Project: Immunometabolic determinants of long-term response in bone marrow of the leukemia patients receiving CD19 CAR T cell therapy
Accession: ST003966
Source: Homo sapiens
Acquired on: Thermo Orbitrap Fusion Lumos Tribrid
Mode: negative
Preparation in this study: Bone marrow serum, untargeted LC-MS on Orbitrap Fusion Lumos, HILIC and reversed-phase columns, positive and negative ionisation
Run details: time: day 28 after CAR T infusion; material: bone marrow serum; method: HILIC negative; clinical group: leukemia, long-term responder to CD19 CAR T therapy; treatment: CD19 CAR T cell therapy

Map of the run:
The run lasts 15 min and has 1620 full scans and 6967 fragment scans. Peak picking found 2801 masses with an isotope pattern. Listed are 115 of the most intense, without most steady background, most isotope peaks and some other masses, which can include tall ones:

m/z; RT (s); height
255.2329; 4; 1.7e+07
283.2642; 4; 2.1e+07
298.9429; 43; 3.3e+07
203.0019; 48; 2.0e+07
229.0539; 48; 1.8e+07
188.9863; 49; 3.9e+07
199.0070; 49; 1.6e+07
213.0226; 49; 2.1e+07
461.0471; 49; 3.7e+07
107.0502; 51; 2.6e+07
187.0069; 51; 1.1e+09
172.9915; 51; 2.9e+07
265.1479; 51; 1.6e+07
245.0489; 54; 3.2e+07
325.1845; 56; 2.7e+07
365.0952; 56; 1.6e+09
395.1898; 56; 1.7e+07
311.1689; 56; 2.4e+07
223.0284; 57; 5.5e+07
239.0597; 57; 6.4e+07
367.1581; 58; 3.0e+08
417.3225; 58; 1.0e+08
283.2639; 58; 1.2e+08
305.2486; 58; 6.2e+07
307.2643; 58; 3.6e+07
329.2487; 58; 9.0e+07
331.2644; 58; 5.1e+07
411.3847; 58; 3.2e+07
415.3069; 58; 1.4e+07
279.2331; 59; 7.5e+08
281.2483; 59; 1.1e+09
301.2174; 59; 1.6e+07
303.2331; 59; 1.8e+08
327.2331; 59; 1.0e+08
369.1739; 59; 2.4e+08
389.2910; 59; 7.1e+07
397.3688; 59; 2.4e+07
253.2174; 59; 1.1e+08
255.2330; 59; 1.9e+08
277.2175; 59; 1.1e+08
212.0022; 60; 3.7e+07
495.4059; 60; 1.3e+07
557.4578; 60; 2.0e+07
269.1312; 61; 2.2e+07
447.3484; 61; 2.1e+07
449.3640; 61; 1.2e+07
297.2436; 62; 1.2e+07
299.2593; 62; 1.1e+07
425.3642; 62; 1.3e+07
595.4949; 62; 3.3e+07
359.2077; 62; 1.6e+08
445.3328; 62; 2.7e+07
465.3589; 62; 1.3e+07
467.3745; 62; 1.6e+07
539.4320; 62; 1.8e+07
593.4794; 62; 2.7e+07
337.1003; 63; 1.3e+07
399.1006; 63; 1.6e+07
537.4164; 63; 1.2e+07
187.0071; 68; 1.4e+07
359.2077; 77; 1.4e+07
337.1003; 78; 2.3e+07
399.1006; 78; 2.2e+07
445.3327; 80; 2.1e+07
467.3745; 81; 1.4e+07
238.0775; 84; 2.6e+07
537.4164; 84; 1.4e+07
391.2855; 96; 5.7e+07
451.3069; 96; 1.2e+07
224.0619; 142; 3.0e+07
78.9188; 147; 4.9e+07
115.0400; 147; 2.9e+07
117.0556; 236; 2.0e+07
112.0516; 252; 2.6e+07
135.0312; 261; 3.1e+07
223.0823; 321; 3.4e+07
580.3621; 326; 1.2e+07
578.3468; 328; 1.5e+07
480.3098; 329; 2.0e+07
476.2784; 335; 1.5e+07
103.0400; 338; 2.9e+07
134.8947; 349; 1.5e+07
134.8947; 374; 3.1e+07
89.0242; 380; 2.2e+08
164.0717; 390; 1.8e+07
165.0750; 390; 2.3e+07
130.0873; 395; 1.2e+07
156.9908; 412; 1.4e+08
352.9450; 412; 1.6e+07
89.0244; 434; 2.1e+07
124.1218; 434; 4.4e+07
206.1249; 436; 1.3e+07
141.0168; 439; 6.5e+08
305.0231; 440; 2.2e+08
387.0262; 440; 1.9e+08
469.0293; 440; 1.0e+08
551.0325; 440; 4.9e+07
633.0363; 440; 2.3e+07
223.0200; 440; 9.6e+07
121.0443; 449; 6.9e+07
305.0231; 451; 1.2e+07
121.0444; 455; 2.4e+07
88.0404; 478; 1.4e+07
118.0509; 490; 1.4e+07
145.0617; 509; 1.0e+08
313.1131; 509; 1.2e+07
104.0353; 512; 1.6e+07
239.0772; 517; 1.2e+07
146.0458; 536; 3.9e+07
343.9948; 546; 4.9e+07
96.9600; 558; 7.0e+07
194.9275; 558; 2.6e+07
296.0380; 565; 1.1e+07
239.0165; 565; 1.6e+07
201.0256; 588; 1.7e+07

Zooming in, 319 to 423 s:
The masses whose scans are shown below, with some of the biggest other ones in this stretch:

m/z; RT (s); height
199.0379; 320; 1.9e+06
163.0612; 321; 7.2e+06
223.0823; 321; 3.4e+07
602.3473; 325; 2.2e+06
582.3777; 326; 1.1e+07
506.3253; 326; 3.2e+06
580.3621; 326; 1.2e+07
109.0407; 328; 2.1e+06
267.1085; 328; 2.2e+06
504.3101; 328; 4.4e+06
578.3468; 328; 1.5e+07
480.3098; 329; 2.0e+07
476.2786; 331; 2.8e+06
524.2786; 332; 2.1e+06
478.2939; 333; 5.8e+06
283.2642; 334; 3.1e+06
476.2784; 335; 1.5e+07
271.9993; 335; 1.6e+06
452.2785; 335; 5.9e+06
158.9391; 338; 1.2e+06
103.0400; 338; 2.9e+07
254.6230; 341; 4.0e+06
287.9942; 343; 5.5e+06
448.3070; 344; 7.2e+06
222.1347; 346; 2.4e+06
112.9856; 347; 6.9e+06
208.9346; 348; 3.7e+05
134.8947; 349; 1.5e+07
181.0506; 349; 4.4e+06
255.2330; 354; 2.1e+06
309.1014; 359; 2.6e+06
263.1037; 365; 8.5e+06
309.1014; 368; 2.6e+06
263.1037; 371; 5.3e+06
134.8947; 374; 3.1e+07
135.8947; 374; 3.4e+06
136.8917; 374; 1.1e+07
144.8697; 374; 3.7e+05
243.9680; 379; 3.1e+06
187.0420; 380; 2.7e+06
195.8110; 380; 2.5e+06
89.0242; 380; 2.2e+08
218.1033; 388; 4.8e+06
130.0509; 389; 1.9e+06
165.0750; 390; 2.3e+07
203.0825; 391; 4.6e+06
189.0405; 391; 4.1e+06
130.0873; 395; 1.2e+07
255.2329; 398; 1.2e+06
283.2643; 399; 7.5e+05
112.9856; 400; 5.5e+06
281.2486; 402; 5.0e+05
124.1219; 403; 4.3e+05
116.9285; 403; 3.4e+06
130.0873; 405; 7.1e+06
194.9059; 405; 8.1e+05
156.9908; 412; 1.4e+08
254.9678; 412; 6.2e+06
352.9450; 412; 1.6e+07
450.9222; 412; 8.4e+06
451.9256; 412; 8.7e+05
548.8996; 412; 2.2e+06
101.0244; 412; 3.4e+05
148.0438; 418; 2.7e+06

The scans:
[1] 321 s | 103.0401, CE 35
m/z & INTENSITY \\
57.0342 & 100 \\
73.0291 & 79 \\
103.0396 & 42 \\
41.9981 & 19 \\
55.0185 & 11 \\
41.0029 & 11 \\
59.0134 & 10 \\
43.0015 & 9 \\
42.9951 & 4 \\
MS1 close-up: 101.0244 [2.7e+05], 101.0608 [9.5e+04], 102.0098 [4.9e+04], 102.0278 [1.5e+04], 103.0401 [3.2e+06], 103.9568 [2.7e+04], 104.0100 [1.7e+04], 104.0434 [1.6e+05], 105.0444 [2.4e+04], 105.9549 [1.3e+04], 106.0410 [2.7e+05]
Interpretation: Ion formula C4H7O3-; adduct and structure open.
Peak assignments:
m/z 41.0029 C2HO- (loss of C2H6O2)
m/z 55.0185 C3H3O- (loss of CH4O2)
m/z 57.0342 C3H5O- (loss of CH2O2)
m/z 59.0134 C2H3O2- (loss of C2H4O)
m/z 73.0291 C3H5O2- (loss of CH2O)
m/z 103.0396 precursor

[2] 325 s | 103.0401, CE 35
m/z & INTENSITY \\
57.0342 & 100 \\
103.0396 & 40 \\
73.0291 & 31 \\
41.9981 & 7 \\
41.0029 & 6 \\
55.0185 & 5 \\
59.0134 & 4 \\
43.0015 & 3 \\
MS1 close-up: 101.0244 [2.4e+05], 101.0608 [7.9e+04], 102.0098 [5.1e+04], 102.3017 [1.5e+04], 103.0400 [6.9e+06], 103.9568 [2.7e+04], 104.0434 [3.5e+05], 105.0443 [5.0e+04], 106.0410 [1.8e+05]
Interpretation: Ion formula C4H7O3-; adduct and structure open.
Peak assignments:
m/z 41.0029 C2HO- (loss of C2H6O2)
m/z 55.0185 C3H3O- (loss of CH4O2)
m/z 57.0342 C3H5O- (loss of CH2O2)
m/z 73.0291 C3H5O2- (loss of CH2O)
m/z 103.0396 precursor

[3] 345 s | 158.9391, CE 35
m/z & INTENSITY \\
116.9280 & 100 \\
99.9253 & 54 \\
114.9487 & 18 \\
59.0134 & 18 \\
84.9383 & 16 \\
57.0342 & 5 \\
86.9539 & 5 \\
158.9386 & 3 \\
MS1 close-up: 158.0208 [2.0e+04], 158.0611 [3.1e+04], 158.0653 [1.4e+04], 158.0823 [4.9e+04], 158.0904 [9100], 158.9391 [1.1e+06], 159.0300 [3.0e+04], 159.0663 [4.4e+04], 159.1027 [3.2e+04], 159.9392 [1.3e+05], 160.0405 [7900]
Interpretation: Reads as inorganic or metal-containing ion.

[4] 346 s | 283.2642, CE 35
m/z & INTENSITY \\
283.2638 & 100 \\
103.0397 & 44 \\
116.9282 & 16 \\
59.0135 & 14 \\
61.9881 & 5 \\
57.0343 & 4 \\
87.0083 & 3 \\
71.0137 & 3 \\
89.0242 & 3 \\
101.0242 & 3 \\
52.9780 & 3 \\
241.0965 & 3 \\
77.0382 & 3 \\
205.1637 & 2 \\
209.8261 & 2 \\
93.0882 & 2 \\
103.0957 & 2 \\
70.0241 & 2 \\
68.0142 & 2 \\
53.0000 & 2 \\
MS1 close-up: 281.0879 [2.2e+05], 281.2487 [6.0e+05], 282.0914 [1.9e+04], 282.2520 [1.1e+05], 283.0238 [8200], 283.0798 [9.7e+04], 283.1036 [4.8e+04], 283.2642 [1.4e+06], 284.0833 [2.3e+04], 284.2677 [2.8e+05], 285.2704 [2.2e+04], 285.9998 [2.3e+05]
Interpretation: Ion formula probably C18H35O2-.

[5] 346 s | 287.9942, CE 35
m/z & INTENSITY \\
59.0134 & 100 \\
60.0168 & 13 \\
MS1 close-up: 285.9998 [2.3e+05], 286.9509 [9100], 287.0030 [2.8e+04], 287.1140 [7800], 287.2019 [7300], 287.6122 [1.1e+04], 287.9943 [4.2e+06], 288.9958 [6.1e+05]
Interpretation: Low-mass fragments fit 59.0134 C2H3O2-. Ranked ion formulas (unconfirmed): C8H8N3O5P2-, score 0.37.

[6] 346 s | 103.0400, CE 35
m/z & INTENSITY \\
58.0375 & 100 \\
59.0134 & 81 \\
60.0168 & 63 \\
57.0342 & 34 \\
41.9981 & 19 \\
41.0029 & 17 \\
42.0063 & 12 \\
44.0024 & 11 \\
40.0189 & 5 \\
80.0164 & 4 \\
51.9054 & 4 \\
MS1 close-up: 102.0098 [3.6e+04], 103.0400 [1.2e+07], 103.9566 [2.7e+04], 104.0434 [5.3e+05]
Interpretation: Ion formula C4H7O3-; adduct and structure open. Some main peaks are unassigned, so the spectrum may be mixed.

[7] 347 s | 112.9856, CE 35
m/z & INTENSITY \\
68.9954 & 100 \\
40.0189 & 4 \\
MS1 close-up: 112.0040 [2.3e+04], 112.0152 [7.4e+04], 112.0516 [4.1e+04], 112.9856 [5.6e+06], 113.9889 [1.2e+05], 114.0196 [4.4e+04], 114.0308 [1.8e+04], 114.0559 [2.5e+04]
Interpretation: Tentatively Trifluoroacetic acid, O=C(O)C(F)(F)F or a related isomer (C2HF3O2, [M-H]-). Likely class: Carboxylic acids and derivatives.
Chance of each structure for C2HF3O2 [M-H]-:
Trifluoroacetic acid, O=C(O)C(F)(F)F, p=0.49
not listed, p=0.51
Peak assignments:
m/z 68.9954 CF3- (loss of CO2)

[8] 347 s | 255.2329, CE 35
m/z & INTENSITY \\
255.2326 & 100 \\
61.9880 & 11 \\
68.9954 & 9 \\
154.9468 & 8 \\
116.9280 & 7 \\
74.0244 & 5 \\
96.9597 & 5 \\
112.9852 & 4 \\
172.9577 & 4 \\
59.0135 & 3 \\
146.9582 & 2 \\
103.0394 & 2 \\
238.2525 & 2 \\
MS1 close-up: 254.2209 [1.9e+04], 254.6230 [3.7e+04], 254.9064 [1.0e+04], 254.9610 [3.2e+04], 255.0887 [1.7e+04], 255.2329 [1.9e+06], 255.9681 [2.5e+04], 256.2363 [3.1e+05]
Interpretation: Ion formula probably C16H31O2-.

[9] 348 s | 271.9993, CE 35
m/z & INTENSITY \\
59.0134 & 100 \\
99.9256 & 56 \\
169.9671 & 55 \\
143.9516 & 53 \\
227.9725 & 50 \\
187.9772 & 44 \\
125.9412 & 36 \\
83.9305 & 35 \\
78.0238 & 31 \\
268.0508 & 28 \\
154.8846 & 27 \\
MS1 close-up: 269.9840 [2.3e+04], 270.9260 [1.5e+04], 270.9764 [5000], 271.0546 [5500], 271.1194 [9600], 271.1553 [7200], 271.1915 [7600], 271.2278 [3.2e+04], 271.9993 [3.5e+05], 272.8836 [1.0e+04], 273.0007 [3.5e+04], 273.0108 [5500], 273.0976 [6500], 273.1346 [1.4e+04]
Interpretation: Reads as inorganic or metal-containing ion.

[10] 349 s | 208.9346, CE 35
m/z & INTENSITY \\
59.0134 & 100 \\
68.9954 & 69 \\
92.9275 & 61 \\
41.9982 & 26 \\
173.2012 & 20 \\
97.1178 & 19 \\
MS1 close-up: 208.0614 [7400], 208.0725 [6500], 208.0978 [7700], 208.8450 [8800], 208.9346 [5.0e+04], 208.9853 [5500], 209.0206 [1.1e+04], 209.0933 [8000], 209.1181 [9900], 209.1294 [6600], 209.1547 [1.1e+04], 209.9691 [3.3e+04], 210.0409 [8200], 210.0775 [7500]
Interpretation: No confident match or formula. The spectrum may be mixed.

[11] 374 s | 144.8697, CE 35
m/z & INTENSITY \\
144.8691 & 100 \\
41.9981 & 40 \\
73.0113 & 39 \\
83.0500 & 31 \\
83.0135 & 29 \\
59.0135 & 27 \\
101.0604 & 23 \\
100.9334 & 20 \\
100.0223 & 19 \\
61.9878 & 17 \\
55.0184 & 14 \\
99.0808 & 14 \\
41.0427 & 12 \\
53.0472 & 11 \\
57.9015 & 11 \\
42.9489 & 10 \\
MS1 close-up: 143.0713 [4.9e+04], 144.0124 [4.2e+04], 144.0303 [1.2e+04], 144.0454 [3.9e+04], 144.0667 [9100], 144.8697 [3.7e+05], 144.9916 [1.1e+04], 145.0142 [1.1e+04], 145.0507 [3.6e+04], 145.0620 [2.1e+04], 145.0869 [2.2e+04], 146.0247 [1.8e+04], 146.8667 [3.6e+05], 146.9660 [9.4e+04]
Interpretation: No confident match or formula.

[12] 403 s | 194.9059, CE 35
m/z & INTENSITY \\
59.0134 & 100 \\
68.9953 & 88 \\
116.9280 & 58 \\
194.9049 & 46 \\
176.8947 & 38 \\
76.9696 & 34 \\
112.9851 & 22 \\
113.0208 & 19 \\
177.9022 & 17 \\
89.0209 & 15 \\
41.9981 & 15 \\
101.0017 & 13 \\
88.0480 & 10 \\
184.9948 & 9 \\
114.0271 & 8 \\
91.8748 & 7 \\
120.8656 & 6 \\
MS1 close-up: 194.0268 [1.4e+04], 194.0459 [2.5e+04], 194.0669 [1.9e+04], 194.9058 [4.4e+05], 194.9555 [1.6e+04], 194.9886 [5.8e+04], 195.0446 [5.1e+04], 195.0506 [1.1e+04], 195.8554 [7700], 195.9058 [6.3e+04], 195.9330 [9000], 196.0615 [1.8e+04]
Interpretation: Probably not a sample metabolite as such: iron adduct ion, FeC2H3O5S-. This scan alone may not settle the call.

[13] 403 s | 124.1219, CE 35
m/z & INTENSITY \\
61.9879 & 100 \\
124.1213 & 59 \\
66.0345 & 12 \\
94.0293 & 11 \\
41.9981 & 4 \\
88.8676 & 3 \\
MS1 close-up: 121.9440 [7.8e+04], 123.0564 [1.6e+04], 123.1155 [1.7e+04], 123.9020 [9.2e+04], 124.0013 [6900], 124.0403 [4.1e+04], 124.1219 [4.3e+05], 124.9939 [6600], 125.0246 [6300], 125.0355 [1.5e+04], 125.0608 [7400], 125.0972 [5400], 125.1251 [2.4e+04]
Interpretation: No confident match or formula.

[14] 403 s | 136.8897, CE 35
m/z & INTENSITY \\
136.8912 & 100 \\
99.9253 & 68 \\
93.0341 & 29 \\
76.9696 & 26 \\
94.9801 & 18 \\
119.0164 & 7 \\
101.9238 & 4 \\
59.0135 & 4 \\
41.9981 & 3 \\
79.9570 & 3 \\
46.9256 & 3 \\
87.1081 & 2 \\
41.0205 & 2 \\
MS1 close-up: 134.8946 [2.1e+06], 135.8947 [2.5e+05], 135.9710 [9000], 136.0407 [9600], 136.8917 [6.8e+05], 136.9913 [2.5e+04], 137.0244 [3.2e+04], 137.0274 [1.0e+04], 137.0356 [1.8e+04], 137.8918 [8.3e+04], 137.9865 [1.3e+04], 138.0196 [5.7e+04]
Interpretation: Reads as inorganic or metal-containing ion.

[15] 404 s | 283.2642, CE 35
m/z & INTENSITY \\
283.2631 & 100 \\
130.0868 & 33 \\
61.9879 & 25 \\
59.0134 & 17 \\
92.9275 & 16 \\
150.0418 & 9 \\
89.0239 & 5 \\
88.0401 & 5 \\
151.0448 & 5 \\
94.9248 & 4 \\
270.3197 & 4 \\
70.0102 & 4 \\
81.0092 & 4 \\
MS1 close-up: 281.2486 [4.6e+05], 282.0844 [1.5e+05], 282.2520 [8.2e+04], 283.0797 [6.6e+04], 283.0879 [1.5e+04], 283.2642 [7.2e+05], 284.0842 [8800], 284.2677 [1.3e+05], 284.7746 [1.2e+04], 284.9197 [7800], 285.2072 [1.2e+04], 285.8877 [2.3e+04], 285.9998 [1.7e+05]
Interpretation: Ion formula C18H35O2-; adduct and structure open.

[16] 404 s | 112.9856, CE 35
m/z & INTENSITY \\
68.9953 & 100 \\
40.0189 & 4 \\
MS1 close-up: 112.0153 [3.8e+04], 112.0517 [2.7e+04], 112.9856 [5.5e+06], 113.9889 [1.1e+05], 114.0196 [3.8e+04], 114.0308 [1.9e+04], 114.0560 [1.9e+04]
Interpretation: Tentatively Trifluoroacetic acid, O=C(O)C(F)(F)F or a related isomer (C2HF3O2, [M-H]-). Likely class: Carboxylic acids and derivatives.
Chance of each structure for C2HF3O2 [M-H]-:
Trifluoroacetic acid, O=C(O)C(F)(F)F, p=0.49
not listed, p=0.51
Peak assignments:
m/z 68.9953 CF3- (loss of CO2)

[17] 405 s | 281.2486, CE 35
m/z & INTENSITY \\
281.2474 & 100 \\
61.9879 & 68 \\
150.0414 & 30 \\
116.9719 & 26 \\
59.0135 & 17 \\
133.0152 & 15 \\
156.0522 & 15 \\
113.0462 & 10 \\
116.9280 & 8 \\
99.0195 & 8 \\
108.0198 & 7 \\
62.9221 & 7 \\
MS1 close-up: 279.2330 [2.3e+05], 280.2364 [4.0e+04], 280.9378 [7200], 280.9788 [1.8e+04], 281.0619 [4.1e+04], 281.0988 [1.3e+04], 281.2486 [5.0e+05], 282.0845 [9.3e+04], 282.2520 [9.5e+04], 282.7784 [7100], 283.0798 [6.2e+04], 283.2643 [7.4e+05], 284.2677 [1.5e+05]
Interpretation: Ion formula probably C18H33O2-. Some main peaks are unassigned, so the spectrum may be mixed.

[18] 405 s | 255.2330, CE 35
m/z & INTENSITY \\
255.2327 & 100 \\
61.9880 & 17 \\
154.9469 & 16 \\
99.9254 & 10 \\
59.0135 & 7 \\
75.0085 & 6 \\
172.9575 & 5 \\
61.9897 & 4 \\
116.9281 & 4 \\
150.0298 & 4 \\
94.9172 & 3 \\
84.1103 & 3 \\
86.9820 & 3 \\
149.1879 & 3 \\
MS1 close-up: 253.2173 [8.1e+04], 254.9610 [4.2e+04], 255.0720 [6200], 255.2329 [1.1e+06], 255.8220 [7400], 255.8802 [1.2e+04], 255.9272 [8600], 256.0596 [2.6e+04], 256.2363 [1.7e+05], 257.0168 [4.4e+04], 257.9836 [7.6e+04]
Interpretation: Ion formula C16H31O2-; adduct and structure open.

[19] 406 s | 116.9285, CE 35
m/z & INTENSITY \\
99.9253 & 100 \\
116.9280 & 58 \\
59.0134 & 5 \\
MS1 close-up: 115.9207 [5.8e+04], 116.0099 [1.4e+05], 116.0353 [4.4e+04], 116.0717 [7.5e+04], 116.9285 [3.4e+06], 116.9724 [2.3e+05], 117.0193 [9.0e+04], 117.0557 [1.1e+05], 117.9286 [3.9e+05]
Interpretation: Reads as inorganic or metal-containing ion. This scan alone may not settle the call.

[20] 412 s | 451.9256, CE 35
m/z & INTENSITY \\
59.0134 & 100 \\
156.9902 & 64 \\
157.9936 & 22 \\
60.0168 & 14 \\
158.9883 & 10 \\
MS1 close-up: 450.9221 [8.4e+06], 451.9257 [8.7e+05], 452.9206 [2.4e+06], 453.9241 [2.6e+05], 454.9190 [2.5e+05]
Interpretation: Low-mass fragments fit 59.0134 C2H3O2-. Ranked ion formulas (unconfirmed): C14H8Cl2NO10S-, score 0.70.

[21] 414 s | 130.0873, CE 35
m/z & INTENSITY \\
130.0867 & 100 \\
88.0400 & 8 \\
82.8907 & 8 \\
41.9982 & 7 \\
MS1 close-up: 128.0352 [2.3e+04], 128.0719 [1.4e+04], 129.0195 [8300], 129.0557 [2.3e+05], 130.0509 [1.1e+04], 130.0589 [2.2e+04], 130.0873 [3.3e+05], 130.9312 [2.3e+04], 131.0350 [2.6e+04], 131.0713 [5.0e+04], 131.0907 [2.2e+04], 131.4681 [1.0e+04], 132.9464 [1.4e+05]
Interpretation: Ion formula C6H12NO2-; adduct and structure open.
Peak assignments:
m/z 41.9982 CNO- (loss of C5H12O)
m/z 88.0400 C3H6NO2- (loss of C3H6)
m/z 130.0867 precursor

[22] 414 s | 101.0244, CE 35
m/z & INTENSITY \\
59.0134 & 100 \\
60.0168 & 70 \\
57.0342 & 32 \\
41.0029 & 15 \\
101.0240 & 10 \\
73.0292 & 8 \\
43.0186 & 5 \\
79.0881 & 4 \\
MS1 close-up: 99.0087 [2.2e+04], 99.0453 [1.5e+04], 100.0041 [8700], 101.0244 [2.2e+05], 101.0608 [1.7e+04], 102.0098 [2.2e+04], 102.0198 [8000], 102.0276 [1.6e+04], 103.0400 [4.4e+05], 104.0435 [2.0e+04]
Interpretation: Ion formula C4H5O3-; adduct and structure open.
Peak assignments:
m/z 41.0029 C2HO- (loss of C2H4O2)
m/z 43.0186 C2H3O- (loss of C2H2O2)
m/z 57.0342 C3H5O- (loss of CO2)
m/z 59.0134 C2H3O2- (loss of C2H2O)
m/z 73.0292 C3H5O2- (loss of CO)
m/z 101.0240 precursor

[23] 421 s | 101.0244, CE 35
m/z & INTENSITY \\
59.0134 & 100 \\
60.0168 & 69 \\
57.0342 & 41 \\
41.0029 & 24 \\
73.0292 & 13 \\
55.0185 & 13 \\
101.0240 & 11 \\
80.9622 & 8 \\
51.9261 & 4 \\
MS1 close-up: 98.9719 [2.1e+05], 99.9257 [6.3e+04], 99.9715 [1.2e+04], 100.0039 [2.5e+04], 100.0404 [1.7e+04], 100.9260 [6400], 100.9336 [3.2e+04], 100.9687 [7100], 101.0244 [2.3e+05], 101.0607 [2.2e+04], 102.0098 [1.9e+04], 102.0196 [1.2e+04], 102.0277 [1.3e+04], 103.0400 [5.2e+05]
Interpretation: Ion formula C4H5O3-; adduct and structure open.
Peak assignments:
m/z 41.0029 C2HO- (loss of C2H4O2)
m/z 55.0185 C3H3O- (loss of CH2O2)
m/z 57.0342 C3H5O- (loss of CO2)
m/z 59.0134 C2H3O2- (loss of C2H2O)
m/z 73.0292 C3H5O2- (loss of CO)
m/z 101.0240 precursor

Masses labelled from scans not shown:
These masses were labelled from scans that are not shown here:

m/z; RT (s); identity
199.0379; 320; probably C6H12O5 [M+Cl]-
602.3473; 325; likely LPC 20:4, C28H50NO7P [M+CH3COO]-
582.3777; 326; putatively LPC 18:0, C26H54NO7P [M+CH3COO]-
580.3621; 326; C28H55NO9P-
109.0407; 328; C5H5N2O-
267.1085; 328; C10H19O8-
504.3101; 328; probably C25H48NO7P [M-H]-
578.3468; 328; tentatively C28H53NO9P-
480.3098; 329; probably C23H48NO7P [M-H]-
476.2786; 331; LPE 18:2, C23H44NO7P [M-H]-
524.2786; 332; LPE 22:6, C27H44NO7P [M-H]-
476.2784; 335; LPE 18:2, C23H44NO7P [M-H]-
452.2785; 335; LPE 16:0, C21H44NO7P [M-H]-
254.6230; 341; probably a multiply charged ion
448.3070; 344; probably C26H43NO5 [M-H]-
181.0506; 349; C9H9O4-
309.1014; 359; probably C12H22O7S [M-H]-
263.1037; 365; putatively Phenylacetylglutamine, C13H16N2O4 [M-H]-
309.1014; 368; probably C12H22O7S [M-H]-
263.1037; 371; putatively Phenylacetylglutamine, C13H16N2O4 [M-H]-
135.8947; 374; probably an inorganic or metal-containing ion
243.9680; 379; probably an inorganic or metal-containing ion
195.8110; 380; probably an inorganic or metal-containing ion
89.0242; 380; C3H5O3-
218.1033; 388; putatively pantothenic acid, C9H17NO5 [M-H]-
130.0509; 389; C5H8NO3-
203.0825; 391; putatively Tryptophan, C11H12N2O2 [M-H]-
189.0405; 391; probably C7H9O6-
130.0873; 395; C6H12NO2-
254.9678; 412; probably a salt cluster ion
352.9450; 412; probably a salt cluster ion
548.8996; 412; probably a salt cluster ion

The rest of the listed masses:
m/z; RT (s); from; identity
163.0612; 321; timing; probably [M-H]- of the molecule that gives 199.0379 (C6H12O5)
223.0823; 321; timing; probably [M+CH3COO]- of the molecule that gives 199.0379 (C6H12O5)
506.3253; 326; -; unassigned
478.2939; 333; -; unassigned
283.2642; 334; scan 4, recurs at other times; tentatively C18H35O2- (perhaps background, or a peak's tail)
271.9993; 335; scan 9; probably an inorganic or metal-containing ion
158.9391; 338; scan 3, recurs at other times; probably an inorganic or metal-containing ion (perhaps background, or a peak's tail)
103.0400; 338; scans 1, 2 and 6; C4H7O3-
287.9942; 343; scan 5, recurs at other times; unassigned (perhaps background, or a peak's tail)
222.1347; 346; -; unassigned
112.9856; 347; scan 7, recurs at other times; tentatively Trifluoroacetic acid or an isomer, C2HF3O2 [M-H]-, usually a lab contaminant (perhaps background, or a peak's tail)
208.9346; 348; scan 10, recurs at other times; unassigned (perhaps background, or a peak's tail)
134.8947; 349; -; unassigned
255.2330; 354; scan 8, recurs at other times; tentatively C16H31O2- (perhaps background, or a peak's tail)
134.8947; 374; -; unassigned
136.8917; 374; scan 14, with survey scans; probably an isotope peak of 134.8947
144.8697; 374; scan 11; unassigned
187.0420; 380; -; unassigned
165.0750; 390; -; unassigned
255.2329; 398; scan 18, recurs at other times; probably C16H31O2- (perhaps background, or a peak's tail)
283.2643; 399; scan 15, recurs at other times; probably C18H35O2- (perhaps background, or a peak's tail)
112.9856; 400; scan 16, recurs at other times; tentatively Trifluoroacetic acid or an isomer, C2HF3O2 [M-H]-, usually a lab contaminant (perhaps background, or a peak's tail)
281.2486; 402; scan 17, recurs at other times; tentatively C18H33O2- (the spectrum may be mixed) (perhaps background, or a peak's tail)
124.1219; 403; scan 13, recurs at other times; unassigned (perhaps background, or a peak's tail)
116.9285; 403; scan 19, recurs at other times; probably an inorganic or metal-containing ion (perhaps background, or a peak's tail)
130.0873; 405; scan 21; C6H12NO2-
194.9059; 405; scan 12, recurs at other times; probably an iron adduct ion (perhaps background, or a peak's tail)
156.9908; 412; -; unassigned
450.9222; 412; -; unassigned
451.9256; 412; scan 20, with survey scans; probably an isotope peak of 450.9222
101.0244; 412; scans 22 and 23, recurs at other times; C4H5O3- (perhaps background, or a peak's tail)
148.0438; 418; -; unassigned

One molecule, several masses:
- At 320 s, 3 masses probably come from one molecule, C6H12O5: 199.0379 [M+Cl]-, 163.0612 [M-H]- and 223.0823 [M+CH3COO]-.